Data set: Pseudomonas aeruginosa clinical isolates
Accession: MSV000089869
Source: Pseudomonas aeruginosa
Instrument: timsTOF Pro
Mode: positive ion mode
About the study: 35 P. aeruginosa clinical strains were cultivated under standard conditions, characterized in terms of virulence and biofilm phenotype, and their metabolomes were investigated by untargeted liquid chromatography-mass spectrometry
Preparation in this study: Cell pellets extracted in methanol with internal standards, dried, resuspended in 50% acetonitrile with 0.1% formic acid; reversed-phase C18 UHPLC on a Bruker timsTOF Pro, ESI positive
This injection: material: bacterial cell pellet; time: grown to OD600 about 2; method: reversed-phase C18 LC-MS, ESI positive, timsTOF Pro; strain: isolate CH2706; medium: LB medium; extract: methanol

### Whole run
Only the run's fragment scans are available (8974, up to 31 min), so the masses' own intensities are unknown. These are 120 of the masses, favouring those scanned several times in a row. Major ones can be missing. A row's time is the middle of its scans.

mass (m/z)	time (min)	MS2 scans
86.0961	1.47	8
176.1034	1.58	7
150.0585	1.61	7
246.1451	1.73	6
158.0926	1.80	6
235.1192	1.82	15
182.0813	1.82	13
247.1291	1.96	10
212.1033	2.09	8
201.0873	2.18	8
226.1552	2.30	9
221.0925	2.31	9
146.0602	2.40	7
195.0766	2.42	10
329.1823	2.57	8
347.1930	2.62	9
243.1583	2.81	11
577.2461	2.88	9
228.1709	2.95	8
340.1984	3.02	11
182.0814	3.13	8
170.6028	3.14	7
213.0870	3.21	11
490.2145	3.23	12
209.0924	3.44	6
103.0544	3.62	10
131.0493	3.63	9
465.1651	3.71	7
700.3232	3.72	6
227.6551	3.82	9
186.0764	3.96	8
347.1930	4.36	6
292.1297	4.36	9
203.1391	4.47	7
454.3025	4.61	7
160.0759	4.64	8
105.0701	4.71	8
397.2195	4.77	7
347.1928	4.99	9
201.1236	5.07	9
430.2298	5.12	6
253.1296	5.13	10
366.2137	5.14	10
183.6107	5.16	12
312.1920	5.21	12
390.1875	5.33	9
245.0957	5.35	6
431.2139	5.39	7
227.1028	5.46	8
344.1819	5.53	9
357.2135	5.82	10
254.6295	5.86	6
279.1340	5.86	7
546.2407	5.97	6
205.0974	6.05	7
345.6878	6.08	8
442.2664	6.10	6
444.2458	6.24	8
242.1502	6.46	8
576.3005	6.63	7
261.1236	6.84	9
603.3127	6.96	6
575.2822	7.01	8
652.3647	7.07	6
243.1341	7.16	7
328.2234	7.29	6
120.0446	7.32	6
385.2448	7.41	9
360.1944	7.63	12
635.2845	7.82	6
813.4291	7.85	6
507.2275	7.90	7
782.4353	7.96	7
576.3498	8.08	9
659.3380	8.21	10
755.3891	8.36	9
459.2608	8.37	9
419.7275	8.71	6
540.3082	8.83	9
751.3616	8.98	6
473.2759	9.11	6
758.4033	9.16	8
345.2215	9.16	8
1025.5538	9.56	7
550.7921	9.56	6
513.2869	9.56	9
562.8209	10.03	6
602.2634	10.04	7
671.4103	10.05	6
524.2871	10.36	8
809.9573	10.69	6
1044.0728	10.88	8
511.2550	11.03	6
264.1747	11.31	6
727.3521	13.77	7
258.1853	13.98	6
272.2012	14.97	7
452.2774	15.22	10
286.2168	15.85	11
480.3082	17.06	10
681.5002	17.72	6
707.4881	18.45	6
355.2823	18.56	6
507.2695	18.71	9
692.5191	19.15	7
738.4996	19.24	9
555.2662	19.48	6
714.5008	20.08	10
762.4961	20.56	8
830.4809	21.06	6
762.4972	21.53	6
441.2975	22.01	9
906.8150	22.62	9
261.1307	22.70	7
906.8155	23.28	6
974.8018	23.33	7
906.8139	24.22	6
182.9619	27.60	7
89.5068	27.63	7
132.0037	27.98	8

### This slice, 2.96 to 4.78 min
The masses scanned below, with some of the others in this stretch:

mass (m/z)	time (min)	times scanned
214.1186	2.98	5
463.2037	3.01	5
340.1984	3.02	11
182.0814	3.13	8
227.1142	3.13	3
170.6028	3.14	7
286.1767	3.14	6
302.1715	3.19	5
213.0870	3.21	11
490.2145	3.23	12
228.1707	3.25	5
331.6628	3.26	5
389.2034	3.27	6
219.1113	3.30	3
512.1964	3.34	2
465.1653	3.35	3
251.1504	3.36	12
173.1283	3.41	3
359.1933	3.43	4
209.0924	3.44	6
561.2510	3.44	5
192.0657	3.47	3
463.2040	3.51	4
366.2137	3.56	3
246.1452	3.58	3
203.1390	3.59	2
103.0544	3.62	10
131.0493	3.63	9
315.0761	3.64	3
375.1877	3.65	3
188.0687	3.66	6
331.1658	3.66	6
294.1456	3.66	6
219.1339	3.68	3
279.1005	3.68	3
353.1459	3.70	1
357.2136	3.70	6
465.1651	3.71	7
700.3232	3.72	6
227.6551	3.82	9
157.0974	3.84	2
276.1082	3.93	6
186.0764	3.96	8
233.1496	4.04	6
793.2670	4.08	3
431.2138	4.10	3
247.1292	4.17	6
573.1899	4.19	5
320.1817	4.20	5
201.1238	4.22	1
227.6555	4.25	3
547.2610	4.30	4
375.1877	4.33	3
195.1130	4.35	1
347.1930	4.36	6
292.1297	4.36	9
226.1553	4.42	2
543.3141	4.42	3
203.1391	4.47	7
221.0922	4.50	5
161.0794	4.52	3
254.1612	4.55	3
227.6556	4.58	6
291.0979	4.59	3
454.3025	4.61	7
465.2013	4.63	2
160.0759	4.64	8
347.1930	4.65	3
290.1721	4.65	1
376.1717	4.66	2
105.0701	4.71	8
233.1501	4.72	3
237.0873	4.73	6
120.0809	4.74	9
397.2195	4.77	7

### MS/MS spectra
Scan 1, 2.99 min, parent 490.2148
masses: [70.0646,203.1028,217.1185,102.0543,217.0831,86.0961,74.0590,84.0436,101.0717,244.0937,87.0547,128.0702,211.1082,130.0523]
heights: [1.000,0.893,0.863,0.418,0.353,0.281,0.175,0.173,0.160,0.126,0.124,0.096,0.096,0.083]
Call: Ion C19H32N5O10+, likely [M+H]+ of C19H31N5O10; structure open. A better scan would help confirm this.
Peaks:
  244.0937 = C9H14N3O5+
  217.1185 = C9H17N2O4+
  217.0831 = C8H13N2O5+
  211.1082 = C10H15N2O3+
  203.1028 = C8H15N2O4+
  128.0702 = C6H10NO2+
  102.0543 = C4H8NO2+
  101.0717 = C4H9N2O+
  87.0547 = C3H7N2O+
  86.0961 = C5H12N+
  84.0436 = C4H6NO+
  70.0646 = C4H8N+

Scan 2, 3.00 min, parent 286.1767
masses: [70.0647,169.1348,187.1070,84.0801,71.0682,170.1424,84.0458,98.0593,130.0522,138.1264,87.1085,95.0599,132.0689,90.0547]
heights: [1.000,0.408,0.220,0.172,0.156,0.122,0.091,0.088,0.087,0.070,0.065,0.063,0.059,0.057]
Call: Ion C13H24N3O4+, likely [M+H]+ of C13H23N3O4; structure open. A better scan would help confirm this.
Candidates for C13H23N3O4 [M+H]+, with the chance of each:
  Pro-Val-Ala, CC(NC(=O)C(NC(=O)C1CCCN1)C(C)C)C(=O)O, p=0.16
  Pro-Gly-Ile, CCC(C)C(NC(=O)CNC(=O)C1CCCN1)C(=O)O, p=0.04
  COC(=O)CNC(=O)C1CCCN1C(=O)C(N)C(C)C (in silico), p=0.03
  not listed, p=0.77
Peaks:
  187.1070 = C8H15N2O3+ (C5H9NO lost)
  98.0593 = C5H8NO+
  95.0599 = C5H7N2+
  90.0547 = C3H8NO2+
  84.0801 = C5H10N+
  70.0647 = C4H8N+

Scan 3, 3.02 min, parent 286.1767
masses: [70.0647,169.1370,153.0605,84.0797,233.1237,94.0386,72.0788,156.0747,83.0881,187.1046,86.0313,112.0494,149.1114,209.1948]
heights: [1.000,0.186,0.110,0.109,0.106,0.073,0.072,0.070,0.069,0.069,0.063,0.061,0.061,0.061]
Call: Tentative composition C13H24N3O4+. Likely class: Carboxylic acids and derivatives.
Candidates for C13H23N3O4 [M+H]+, with the chance of each:
  Val-Pro-Ala, CC(NC(=O)C1CCCN1C(=O)C(N)C(C)C)C(=O)O, p=0.07
  Pro-Val-Ala, CC(NC(=O)C(NC(=O)C1CCCN1)C(C)C)C(=O)O, p=0.05
  COC(=O)CNC(=O)C1CCCN1C(=O)C(N)C(C)C (in silico), p=0.04
  CCCC(NC(=O)C1CCCN1)C(=O)NC(C)C(=O)O (in silico), p=0.03
  not listed, p=0.81
Peaks:
  70.0647 = C4H8N+

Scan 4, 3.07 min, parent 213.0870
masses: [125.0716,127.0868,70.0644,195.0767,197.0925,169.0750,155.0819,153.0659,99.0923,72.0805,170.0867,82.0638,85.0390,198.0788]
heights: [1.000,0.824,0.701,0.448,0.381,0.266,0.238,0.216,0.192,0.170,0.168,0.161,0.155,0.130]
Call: Ion C9H13N2O4+, likely [M+H]+ of C9H12N2O4; structure open.
Candidates for C9H12N2O4 [M+H]+, with the chance of each:
  O=C(O)CC1NC(=O)C2CCCN2C1=O, p=0.49
  2-(1-cyclobutyl-2,5-dioxoimidazolidin-4-yl)acetic acid, O=C(O)CC1NC(=O)N(C2CCC2)C1=O, p=0.03
  not listed, p=0.48
Peaks:
  195.0767 = C9H11N2O3+ (H2O lost)
  155.0819 = C7H11N2O2+ (C2H2O2 lost)
  153.0659 = C7H9N2O2+ (C2H4O2 lost)
  127.0868 = C6H11N2O+ (C3H2O3 lost)
  125.0716 = C6H9N2O+ (C3H4O3 lost)
  99.0923 = C5H11N2+
  85.0390 = C3H5N2O+
  72.0805 = C4H10N+
  70.0644 = C4H8N+

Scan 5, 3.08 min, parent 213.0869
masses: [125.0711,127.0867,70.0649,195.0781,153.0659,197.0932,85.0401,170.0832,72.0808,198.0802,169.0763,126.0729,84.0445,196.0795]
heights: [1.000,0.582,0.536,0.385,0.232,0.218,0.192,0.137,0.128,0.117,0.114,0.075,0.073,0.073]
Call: Ion C9H13N2O4+, likely [M+H]+ of C9H12N2O4; structure open.
Candidates for C9H12N2O4 [M+H]+, with the chance of each:
  O=C(O)CC1NC(=O)C2CCCN2C1=O, p=0.49
  2-(1-cyclobutyl-2,5-dioxoimidazolidin-4-yl)acetic acid, O=C(O)CC1NC(=O)N(C2CCC2)C1=O, p=0.03
  not listed, p=0.48
Peaks:
  153.0659 = C7H9N2O2+ (C2H4O2 lost)
  127.0867 = C6H11N2O+ (C3H2O3 lost)
  125.0711 = C6H9N2O+ (C3H4O3 lost)
  85.0401 = C3H5N2O+
  84.0445 = C4H6NO+
  72.0808 = C4H10N+
  70.0649 = C4H8N+

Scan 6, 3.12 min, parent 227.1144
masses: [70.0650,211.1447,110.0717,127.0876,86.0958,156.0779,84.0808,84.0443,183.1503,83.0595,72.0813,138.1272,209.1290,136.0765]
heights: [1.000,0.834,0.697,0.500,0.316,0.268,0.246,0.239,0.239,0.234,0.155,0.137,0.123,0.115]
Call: Ion C9H15N4O3+, likely [M+H]+ of C9H14N4O3; structure open.
Peaks:
  136.0765 = C8H10NO+ (CH5N3O2 lost)
  127.0876 = C6H11N2O+
  110.0717 = C5H8N3+
  86.0958 = C5H12N+
  84.0808 = C5H10N+
  84.0443 = C4H6NO+
  83.0595 = C4H7N2+
  72.0813 = C4H10N+
  70.0650 = C4H8N+

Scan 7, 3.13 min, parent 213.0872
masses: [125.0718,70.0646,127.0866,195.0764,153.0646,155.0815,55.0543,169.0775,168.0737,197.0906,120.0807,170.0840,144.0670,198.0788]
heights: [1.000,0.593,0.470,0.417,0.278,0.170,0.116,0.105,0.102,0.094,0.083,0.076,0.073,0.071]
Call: Ion C9H13N2O4+, likely [M+H]+ of C9H12N2O4; structure open. Likely class: Carboxylic acids and derivatives.
Candidates for C9H12N2O4 [M+H]+, with the chance of each:
  O=C(O)CC1NC(=O)C2CCCN2C1=O, p=0.49
  2-(1-cyclobutyl-2,5-dioxoimidazolidin-4-yl)acetic acid, O=C(O)CC1NC(=O)N(C2CCC2)C1=O, p=0.03
  not listed, p=0.48
Peaks:
  195.0764 = C9H11N2O3+ (H2O lost)
  155.0815 = C7H11N2O2+ (C2H2O2 lost)
  127.0866 = C6H11N2O+ (C3H2O3 lost)
  125.0718 = C6H9N2O+ (C3H4O3 lost)
  120.0807 = C8H10N+ (CH3NO4 lost)
  70.0646 = C4H8N+
  55.0543 = C4H7+

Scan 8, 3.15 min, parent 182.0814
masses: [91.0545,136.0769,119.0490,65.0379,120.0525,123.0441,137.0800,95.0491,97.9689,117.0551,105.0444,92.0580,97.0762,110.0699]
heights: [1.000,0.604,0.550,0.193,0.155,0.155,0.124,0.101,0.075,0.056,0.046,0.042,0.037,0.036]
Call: The ion is C9H12NO3+. Likely class: Carboxylic acids and derivatives.
Peaks:
  123.0441 = C7H7O2+ (C2H5NO lost)
  119.0490 = C8H7O+ (CH5NO2 lost)
  117.0551 = C5H9O3+ (C4H3N lost)
  95.0491 = C6H7O+ (C3H5NO2 lost)
  91.0545 = C7H7+ (C2H5NO3 lost)
  65.0379 = C5H5+

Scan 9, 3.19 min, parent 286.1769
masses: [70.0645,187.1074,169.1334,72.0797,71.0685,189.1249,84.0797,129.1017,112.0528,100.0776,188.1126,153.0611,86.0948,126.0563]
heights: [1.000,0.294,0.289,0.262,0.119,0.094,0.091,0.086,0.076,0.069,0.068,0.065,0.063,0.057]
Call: Tentative composition C13H24N3O4+.
Candidates for C13H23N3O4 [M+H]+, with the chance of each:
  Val-Pro-Ala, CC(NC(=O)C1CCCN1C(=O)C(N)C(C)C)C(=O)O, p=0.05
  Pro-Ala-Val, CC(NC(=O)C1CCCN1)C(=O)NC(C(=O)O)C(C)C, p=0.05
  Pro-Val-Ala, CC(NC(=O)C(NC(=O)C1CCCN1)C(C)C)C(=O)O, p=0.04
  not listed, p=0.86
Peaks:
  187.1074 = C8H15N2O3+ (C5H9NO lost)
  169.1334 = C9H17N2O+
  129.1017 = C6H13N2O+
  70.0645 = C4H8N+

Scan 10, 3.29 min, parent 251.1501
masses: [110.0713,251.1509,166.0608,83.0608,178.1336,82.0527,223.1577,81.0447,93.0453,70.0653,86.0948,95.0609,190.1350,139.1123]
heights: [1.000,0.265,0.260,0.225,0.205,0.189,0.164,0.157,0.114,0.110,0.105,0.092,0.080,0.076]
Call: The ion is C12H19N4O2+.
Peaks:
  251.1509 = C12H19N4O2+ precursor
  190.1350 = C11H16N3+ (CH3NO2 lost)
  178.1336 = C10H16N3+ (C2H3NO2 lost)
  166.0608 = C7H8N3O2+ (C5H11N lost)
  139.1123 = C9H15O+
  110.0713 = C5H8N3+
  95.0609 = C5H7N2+
  93.0453 = C5H5N2+
  83.0608 = C4H7N2+
  81.0447 = C4H5N2+
  70.0653 = C4H8N+

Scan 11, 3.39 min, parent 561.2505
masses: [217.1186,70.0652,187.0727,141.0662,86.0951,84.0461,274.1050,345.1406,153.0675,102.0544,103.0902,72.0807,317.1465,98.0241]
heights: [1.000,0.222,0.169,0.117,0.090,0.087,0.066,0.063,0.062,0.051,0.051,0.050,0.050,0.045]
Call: Ion C22H37N6O11+, likely [M+H]+ of C22H36N6O11; structure open. A better scan would help confirm this.
Peaks:
  317.1465 = C12H21N4O6+
  217.1186 = C9H17N2O4+
  187.0727 = C8H7N6+
  141.0662 = C6H9N2O2+
  102.0544 = C4H8NO2+
  98.0241 = C4H4NO2+
  72.0807 = C4H10N+
  70.0652 = C4H8N+

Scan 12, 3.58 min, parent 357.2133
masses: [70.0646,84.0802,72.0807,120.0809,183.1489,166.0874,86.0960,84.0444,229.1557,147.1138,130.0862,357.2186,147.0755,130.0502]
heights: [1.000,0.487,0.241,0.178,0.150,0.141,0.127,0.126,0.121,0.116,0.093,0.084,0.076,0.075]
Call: Ion C16H29N4O5+, likely [M+H]+ of C16H28N4O5; structure open.
Candidates for C16H28N4O5 [M+H]+, with the chance of each:
  PyroGlu-Val-Lys, CC(C)C(NC(=O)C1CCC(=O)N1)C(=O)NC(CCCCN)C(=O)O, p=0.22
  not listed, p=0.78
Peaks:
  229.1557 = C11H21N2O3+
  183.1489 = C10H19N2O+
  147.1138 = C6H15N2O2+
  130.0862 = C6H12NO2+
  130.0502 = C5H8NO3+
  120.0809 = C8H10N+
  86.0960 = C5H12N+
  84.0802 = C5H10N+
  84.0444 = C4H6NO+
  72.0807 = C4H10N+
  70.0646 = C4H8N+

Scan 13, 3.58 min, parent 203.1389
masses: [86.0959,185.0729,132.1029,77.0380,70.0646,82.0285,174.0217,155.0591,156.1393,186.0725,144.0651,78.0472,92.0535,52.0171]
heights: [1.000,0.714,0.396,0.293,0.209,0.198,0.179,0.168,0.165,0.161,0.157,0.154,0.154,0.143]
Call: The ion is C9H19N2O3+. Likely class: Carboxylic acids and derivatives.
Candidates for C9H18N2O3 [M+H]+, with the chance of each:
  Ala-Leu, CC(C)CC(NC(=O)C(C)N)C(=O)O, p=0.26
  H-Beta-Ala-Leu-OH, CC(C)CC(NC(=O)CCN)C(=O)O, p=0.08
  Ala-Ile, CCC(C)C(NC(=O)C(C)N)C(=O)O, p=0.07
  2-(3-aminopropanoylamino)-3-methylpentanoic acid, CCC(C)C(NC(=O)CCN)C(=O)O, p=0.07
  not listed, p=0.52
Peaks:
  144.0651 = C6H10NO3+ (C3H9N lost)
  132.1029 = C6H14NO2+ (C3H5NO lost)
  86.0959 = C5H12N+
  82.0285 = C4H4NO+
  78.0472 = C6H6+•
  77.0380 = C6H5+
  70.0646 = C4H8N+

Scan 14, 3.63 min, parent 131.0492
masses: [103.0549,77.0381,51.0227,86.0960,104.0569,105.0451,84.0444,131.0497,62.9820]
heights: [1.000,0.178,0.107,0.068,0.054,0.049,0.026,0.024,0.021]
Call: The ion is C9H7O+.
Peaks:
  131.0497 = C9H7O+ precursor
  103.0549 = C8H7+ (CO lost)
  77.0381 = C6H5+ (C3H2O lost)
  51.0227 = C4H3+ (C5H4O lost)

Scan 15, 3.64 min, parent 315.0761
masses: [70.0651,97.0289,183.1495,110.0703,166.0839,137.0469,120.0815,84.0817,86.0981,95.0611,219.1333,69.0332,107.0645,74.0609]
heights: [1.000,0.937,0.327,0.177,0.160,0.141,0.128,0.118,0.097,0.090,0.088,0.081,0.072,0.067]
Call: By mass alone: 97.0289 C5H5O2+, 70.0651 C4H8N+, 69.0332 C4H5O+.

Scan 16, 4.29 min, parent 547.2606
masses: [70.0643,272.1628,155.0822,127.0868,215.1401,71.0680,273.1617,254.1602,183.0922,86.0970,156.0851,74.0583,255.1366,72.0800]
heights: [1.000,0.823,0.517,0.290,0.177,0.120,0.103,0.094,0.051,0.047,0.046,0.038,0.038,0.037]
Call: Tentative composition C23H39N4O11+.
Peaks:
  254.1602 = C10H24NO6+
  215.1401 = C10H19N2O3+
  183.0922 = C12H11N2+
  155.0822 = C7H11N2O2+
  127.0868 = C6H11N2O+
  86.0970 = C5H12N+
  70.0643 = C4H8N+

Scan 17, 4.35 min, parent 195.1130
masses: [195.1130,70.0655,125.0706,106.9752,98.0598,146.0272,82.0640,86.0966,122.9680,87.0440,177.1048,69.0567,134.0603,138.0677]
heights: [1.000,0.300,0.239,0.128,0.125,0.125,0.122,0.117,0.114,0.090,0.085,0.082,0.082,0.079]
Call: The ion is C10H15N2O2+.
Candidates for C10H14N2O2 [M+H]+, with the chance of each:
  O=C1C2CCCN2C(=O)C2CCCN12, p=0.34
  3,6-dicyclopropylpiperazine-2,5-dione, O=C1NC(C2CC2)C(=O)NC1C1CC1, p=0.04
  not listed, p=0.62
Peaks:
  195.1130 = C10H15N2O2+ precursor
  138.0677 = C8H10O2+•
  134.0603 = C8H8NO+ (C2H7NO lost)
  125.0706 = C6H9N2O+ (C4H6O lost)
  98.0598 = C5H8NO+ (C5H7NO lost)
  87.0440 = C4H7O2+
  86.0966 = C5H12N+
  70.0655 = C4H8N+

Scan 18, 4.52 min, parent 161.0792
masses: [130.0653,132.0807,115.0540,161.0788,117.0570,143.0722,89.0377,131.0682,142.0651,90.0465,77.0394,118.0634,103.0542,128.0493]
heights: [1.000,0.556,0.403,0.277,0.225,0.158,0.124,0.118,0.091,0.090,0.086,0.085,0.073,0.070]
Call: [M+H]+ of C10H9NO; best candidate, uncertain: quinolin-4-ylmethanol, OCc1ccnc2ccccc12. The selected precursor is its M+1 isotope peak.

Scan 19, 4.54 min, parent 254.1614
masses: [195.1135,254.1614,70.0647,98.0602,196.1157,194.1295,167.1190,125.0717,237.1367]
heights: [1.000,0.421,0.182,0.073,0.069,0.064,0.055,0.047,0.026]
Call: [M+H]+ of C11H19N5O2; a weak lead is Verpacamide A, NC(N)=NCCCC1NC(=O)C2CCCN2C1=O or something close to it. Likely class: Carboxylic acids and derivatives.
Peaks:
  254.1614 = C11H20N5O2+ precursor
  195.1135 = C10H15N2O2+ (CH5N3 lost)
  194.1295 = C10H16N3O+ (CH4N2O lost)
  167.1190 = C9H15N2O+ (C2H5N3O lost)
  125.0717 = C6H9N2O+
  98.0602 = C5H8NO+
  70.0647 = C4H8N+

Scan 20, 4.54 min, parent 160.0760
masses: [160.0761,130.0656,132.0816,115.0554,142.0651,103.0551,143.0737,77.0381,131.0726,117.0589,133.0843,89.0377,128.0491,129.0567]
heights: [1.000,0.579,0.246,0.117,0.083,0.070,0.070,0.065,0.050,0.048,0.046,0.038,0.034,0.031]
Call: [M+H]+ of C10H9NO; best candidate, uncertain: quinolin-4-ylmethanol, OCc1ccnc2ccccc12. Likely class: Quinolines and derivatives.
Candidates for C10H9NO [M+H]+, with the chance of each:
  quinolin-4-ylmethanol, OCc1ccnc2ccccc12, p=0.59
  not listed, p=0.41
Peaks:
  160.0761 = C10H10NO+ precursor
  143.0737 = C10H9N+•
  142.0651 = C10H8N+ (H2O lost)
  132.0816 = C9H10N+ (CO lost)
  130.0656 = C9H8N+ (CH2O lost)
  128.0491 = C9H6N+ (CH4O lost)
  103.0551 = C8H7+ (C2H3NO lost)
  89.0377 = C7H5+ (C3H5NO lost)
  77.0381 = C6H5+ (C4H5NO lost)

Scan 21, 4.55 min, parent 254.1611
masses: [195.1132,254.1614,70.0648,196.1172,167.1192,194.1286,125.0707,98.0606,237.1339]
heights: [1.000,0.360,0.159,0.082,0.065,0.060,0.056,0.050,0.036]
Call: [M+H]+ of C11H19N5O2; a weak lead is Verpacamide A, NC(N)=NCCCC1NC(=O)C2CCCN2C1=O or something close to it.
Peaks:
  254.1614 = C11H20N5O2+ precursor
  195.1132 = C10H15N2O2+ (CH5N3 lost)
  194.1286 = C10H16N3O+ (CH4N2O lost)
  125.0707 = C6H9N2O+
  98.0606 = C5H8NO+
  70.0648 = C4H8N+

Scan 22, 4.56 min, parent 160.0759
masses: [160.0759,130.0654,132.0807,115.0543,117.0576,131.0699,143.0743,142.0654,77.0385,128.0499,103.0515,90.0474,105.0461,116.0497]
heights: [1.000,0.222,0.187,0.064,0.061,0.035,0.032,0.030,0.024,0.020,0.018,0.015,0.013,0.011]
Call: [M+H]+ of C10H9NO; best candidate, uncertain: quinolin-4-ylmethanol, OCc1ccnc2ccccc12.
Candidates for C10H9NO [M+H]+, with the chance of each:
  quinolin-4-ylmethanol, OCc1ccnc2ccccc12, p=0.60
  not listed, p=0.40
Peaks:
  160.0759 = C10H10NO+ precursor
  142.0654 = C10H8N+ (H2O lost)
  132.0807 = C9H10N+ (CO lost)
  130.0654 = C9H8N+ (CH2O lost)
  128.0499 = C9H6N+ (CH4O lost)
  117.0576 = C8H7N+•
  116.0497 = C8H6N+ (C2H4O lost)
  115.0543 = C9H7+ (CH3NO lost)
  77.0385 = C6H5+ (C4H5NO lost)

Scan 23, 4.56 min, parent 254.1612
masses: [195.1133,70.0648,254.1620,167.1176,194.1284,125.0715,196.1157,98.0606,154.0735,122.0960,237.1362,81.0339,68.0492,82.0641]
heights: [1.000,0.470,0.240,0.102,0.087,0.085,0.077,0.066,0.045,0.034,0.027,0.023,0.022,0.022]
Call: [M+H]+ of C11H19N5O2; a weak lead is Verpacamide A, NC(N)=NCCCC1NC(=O)C2CCCN2C1=O or something close to it.
Peaks:
  254.1620 = C11H20N5O2+ precursor
  195.1133 = C10H15N2O2+ (CH5N3 lost)
  194.1284 = C10H16N3O+ (CH4N2O lost)
  167.1176 = C9H15N2O+ (C2H5N3O lost)
  125.0715 = C6H9N2O+
  98.0606 = C5H8NO+
  70.0648 = C4H8N+

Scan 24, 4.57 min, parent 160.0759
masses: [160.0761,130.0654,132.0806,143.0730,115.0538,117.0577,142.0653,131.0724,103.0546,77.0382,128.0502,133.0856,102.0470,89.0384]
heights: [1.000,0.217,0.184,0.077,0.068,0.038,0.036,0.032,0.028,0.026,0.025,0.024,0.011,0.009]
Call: The ion is C10H10NO+.
Peaks:
  160.0761 = C10H10NO+ precursor
  143.0730 = C10H9N+•
  142.0653 = C10H8N+ (H2O lost)
  132.0806 = C9H10N+ (CO lost)
  131.0724 = C9H9N+•
  130.0654 = C9H8N+ (CH2O lost)
  128.0502 = C9H6N+ (CH4O lost)
  117.0577 = C8H7N+•
  115.0538 = C9H7+ (CH3NO lost)
  103.0546 = C8H7+ (C2H3NO lost)
  89.0384 = C7H5+ (C3H5NO lost)
  77.0382 = C6H5+ (C4H5NO lost)

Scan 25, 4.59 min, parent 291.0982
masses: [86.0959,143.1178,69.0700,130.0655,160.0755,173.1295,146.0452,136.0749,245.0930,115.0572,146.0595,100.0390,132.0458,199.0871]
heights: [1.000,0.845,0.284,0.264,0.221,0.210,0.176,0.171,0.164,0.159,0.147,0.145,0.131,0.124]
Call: Tentative composition C14H15N2O5+. A better scan would help confirm this.

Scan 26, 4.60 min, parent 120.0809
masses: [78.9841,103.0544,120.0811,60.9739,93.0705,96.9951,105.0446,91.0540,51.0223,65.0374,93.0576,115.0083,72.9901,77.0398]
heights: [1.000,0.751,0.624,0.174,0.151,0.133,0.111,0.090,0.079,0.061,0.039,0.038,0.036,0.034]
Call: The ion is C8H10N+. Possibly formed in the source.

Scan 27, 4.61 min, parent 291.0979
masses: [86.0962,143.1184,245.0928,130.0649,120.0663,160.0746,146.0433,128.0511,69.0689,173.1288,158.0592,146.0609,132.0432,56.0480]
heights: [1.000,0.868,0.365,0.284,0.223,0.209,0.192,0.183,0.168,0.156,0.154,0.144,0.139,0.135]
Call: Tentative composition C14H15N2O5+. A better scan would help confirm this.

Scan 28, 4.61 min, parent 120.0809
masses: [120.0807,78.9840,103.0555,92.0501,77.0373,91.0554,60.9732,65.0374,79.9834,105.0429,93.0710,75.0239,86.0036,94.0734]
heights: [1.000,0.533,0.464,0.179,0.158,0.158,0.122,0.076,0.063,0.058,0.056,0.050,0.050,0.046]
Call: The ion is C8H10N+. Possibly formed in the source.

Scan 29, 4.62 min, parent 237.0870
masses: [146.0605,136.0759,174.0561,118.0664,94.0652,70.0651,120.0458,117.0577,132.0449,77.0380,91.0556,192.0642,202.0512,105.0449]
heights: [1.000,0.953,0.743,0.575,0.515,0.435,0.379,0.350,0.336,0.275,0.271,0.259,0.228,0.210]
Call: [M+H]+ of C11H12N2O4; best candidate, uncertain: Formylkynurenine, NC(CC(=O)c1ccccc1NC=O)C(=O)O.
Candidates for C11H12N2O4 [M+H]+, with the chance of each:
  Formylkynurenine, NC(CC(=O)c1ccccc1NC=O)C(=O)O, p=0.59
  4-(2-aminophenyl)-2-formamido-4-oxobutanoic acid, Nc1ccccc1C(=O)CC(NC=O)C(=O)O, p=0.10
  not listed, p=0.31
Peaks:
  174.0561 = C10H8NO2+ (CH5NO2 lost)
  146.0605 = C9H8NO+ (C2H5NO3 lost)
  136.0759 = C8H10NO+
  132.0449 = C8H6NO+
  117.0577 = C8H7N+•
  105.0449 = C6H5N2+
  94.0652 = C6H8N+
  77.0380 = C6H5+
  70.0651 = C4H8N+

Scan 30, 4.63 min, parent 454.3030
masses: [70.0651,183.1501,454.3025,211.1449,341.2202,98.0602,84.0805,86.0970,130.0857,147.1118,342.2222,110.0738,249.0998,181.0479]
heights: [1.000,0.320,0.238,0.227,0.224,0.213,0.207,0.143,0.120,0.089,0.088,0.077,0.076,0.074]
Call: Tentative composition C22H40N5O5+.
Peaks:
  454.3025 = C22H40N5O5+ precursor
  211.1449 = C11H19N2O2+
  183.1501 = C10H19N2O+
  130.0857 = C6H12NO2+
  98.0602 = C5H8NO+
  86.0970 = C5H12N+
  84.0805 = C5H10N+
  70.0651 = C4H8N+

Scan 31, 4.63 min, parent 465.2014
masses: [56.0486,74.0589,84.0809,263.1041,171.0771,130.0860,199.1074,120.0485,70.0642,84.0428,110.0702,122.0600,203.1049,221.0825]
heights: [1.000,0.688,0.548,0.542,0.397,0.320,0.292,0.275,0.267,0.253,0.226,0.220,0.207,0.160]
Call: Ion C18H33N4O8S+, likely [M+H]+ of C18H32N4O8S; structure open. A better scan would help confirm this.
Candidates for C18H32N4O8S [M+H]+, with the chance of each:
  CC(O)C(N)C(=O)NC(C(=O)NC(CCS(C)=O)C(=O)N1CCCC1C(=O)O)C(C)O (in silico), p=0.12
  not listed, p=0.88
Peaks:
  221.0825 = C13H9N4+
  203.1049 = C11H13N3O+•
  199.1074 = C9H15N2O3+
  171.0771 = C7H11N2O3+
  130.0860 = C6H12NO2+
  122.0600 = C7H8NO+
  120.0485 = C4H10NOS+
  84.0809 = C5H10N+
  70.0642 = C4H8N+
  56.0486 = C3H6N+

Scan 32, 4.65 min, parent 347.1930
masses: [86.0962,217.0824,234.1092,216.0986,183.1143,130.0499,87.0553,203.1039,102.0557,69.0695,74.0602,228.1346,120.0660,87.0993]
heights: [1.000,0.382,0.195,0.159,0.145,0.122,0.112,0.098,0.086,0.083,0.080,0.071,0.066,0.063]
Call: [M+H]+ of C14H26N4O6; a weak lead is Ile-Asn-Thr, CCC(C)C(N)C(=O)NC(CC(N)=O)C(=O)NC(C(=O)O)C(C)O or something close to it.
Candidates for C14H26N4O6 [M+H]+, with the chance of each:
  Ile-Asn-Thr, CCC(C)C(N)C(=O)NC(CC(N)=O)C(=O)NC(C(=O)O)C(C)O, p=0.42
  Leu-Asn-Thr, CC(C)CC(N)C(=O)NC(CC(N)=O)C(=O)NC(C(=O)O)C(C)O, p=0.07
  not listed, p=0.51
Peaks:
  234.1092 = C8H16N3O5+
  228.1346 = C10H18N3O3+
  217.0824 = C8H13N2O5+
  216.0986 = C8H14N3O4+
  130.0499 = C5H8NO3+
  120.0660 = C4H10NO3+
  102.0557 = C4H8NO2+
  87.0553 = C3H7N2O+
  86.0962 = C5H12N+
  74.0602 = C3H8NO+
  69.0695 = C5H9+

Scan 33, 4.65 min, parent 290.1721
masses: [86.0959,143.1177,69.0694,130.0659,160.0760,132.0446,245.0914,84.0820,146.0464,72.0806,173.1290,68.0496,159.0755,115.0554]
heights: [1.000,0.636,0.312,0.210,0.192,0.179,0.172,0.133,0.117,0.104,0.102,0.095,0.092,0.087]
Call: Ion C12H24N3O5+, likely [M+H]+ of C12H23N3O5; structure open. A better scan would help confirm this.
Candidates for C12H23N3O5 [M+H]+, with the chance of each:
  Gly-Ile-Thr, CCC(C)C(NC(=O)CN)C(=O)NC(C(=O)O)C(C)O, p=0.16
  Gly-Leu-Thr, CC(C)CC(NC(=O)CN)C(=O)NC(C(=O)O)C(C)O, p=0.03
  not listed, p=0.81
Peaks:
  173.1290 = C8H17N2O2+
  160.0760 = C10H10NO+
  143.1177 = C7H15N2O+
  132.0446 = C8H6NO+
  130.0659 = C9H8N+
  86.0959 = C5H12N+
  72.0806 = C4H10N+
  69.0694 = C5H9+
  68.0496 = C4H6N+

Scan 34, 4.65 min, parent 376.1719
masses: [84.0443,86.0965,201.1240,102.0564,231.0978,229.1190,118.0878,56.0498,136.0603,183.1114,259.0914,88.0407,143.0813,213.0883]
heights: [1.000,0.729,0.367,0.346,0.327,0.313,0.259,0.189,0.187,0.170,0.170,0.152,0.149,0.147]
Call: Tentative composition C15H26N3O8+.
Candidates for C15H25N3O8 [M+H]+, with the chance of each:
  Glu-Glu-Val, CC(C)C(NC(=O)C(CCC(=O)O)NC(=O)C(N)CCC(=O)O)C(=O)O, p=0.12
  Glu-Asp-Leu, CC(C)CC(NC(=O)C(CC(=O)O)NC(=O)C(N)CCC(=O)O)C(=O)O, p=0.09
  Leu-Asp-Glu, CC(C)CC(N)C(=O)NC(CC(=O)O)C(=O)NC(CCC(=O)O)C(=O)O, p=0.09
  Glu-Asp-Ile, CCC(C)C(NC(=O)C(CC(=O)O)NC(=O)C(N)CCC(=O)O)C(=O)O, p=0.07
  Asp-Ile-Glu, CCC(C)C(NC(=O)C(N)CC(=O)O)C(=O)NC(CCC(=O)O)C(=O)O, p=0.06
  not listed, p=0.57
Peaks:
  231.0978 = C9H15N2O5+
  229.1190 = C10H17N2O4+
  201.1240 = C9H17N2O3+
  143.0813 = C6H11N2O2+
  136.0603 = C4H10NO4+
  86.0965 = C5H12N+
  84.0443 = C4H6NO+
  56.0498 = C3H6N+

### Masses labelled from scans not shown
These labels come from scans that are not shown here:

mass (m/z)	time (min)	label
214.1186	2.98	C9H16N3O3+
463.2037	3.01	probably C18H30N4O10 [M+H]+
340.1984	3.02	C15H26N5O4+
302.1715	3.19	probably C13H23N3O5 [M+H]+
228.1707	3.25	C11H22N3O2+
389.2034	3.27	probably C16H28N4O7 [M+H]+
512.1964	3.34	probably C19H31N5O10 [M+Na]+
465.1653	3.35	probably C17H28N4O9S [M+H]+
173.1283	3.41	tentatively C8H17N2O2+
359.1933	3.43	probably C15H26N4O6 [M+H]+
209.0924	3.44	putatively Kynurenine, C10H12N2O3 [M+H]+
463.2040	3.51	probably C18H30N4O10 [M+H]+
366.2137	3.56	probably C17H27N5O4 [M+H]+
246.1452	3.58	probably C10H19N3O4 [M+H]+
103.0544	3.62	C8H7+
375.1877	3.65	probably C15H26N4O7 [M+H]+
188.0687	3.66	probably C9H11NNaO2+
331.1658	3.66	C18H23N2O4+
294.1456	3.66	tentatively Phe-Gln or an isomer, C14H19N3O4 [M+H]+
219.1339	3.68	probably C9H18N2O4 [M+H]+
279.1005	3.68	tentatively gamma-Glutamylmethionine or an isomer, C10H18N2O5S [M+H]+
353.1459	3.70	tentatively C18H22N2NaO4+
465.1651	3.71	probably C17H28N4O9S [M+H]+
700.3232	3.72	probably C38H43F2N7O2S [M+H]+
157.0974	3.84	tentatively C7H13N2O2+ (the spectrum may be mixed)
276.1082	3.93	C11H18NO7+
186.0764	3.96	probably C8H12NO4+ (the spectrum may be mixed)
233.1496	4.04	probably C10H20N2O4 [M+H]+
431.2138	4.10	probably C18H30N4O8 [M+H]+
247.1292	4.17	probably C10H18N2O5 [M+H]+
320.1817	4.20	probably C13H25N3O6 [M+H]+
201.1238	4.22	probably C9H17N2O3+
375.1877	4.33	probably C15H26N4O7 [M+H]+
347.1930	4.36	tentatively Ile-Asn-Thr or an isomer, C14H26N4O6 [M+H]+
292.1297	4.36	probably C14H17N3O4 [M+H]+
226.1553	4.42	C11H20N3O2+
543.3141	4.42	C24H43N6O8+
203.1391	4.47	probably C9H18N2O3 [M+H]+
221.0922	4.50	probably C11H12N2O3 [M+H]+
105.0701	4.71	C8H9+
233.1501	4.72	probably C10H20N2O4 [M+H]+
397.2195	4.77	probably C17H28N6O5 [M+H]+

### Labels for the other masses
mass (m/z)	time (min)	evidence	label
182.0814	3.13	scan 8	C9H12NO3+
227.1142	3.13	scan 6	probably C9H14N4O3 [M+H]+
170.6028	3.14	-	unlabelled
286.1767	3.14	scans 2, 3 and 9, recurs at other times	probably C13H23N3O4 [M+H]+ (perhaps background, or a peak's tail)
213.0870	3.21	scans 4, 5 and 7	probably C9H12N2O4 [M+H]+
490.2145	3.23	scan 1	probably C19H31N5O10 [M+H]+
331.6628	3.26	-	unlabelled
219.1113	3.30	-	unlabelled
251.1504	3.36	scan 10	C12H19N4O2+
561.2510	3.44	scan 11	probably C22H36N6O11 [M+H]+
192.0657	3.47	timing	probably [M+H-NH3]+ of the molecule that gives 209.0924 (putatively Kynurenine)
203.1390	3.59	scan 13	C9H19N2O3+
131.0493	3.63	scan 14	C9H7O+
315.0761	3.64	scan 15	unlabelled
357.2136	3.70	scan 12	probably C16H28N4O5 [M+H]+
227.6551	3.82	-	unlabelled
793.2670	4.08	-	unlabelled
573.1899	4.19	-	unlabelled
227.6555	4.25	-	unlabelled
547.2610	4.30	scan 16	tentatively C23H39N4O11+
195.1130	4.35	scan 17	C10H15N2O2+
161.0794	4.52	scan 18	perhaps an isotope peak of C10H10NO+
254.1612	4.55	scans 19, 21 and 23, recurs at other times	tentatively Verpacamide A or an isomer, C11H19N5O2 [M+H]+ (perhaps background, or a peak's tail)
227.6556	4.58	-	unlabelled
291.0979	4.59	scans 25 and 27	tentatively C14H15N2O5+
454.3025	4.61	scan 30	tentatively C22H40N5O5+
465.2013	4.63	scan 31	probably C18H32N4O8S [M+H]+
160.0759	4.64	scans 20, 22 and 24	tentatively quinolin-4-ylmethanol, C10H9NO [M+H]+
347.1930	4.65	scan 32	tentatively Ile-Asn-Thr or an isomer, C14H26N4O6 [M+H]+
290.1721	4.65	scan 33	probably C12H23N3O5 [M+H]+
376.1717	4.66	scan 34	tentatively C15H26N3O8+
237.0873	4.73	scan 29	tentatively Formylkynurenine, C11H12N2O4 [M+H]+
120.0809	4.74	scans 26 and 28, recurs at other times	probably C8H10N+ (perhaps background, or a peak's tail)

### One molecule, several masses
- At 3.44 min, 2 masses probably come from one molecule, putatively Kynurenine (C10H12N2O3): 209.0924 [M+H]+ and 192.0657 [M+H-NH3]+.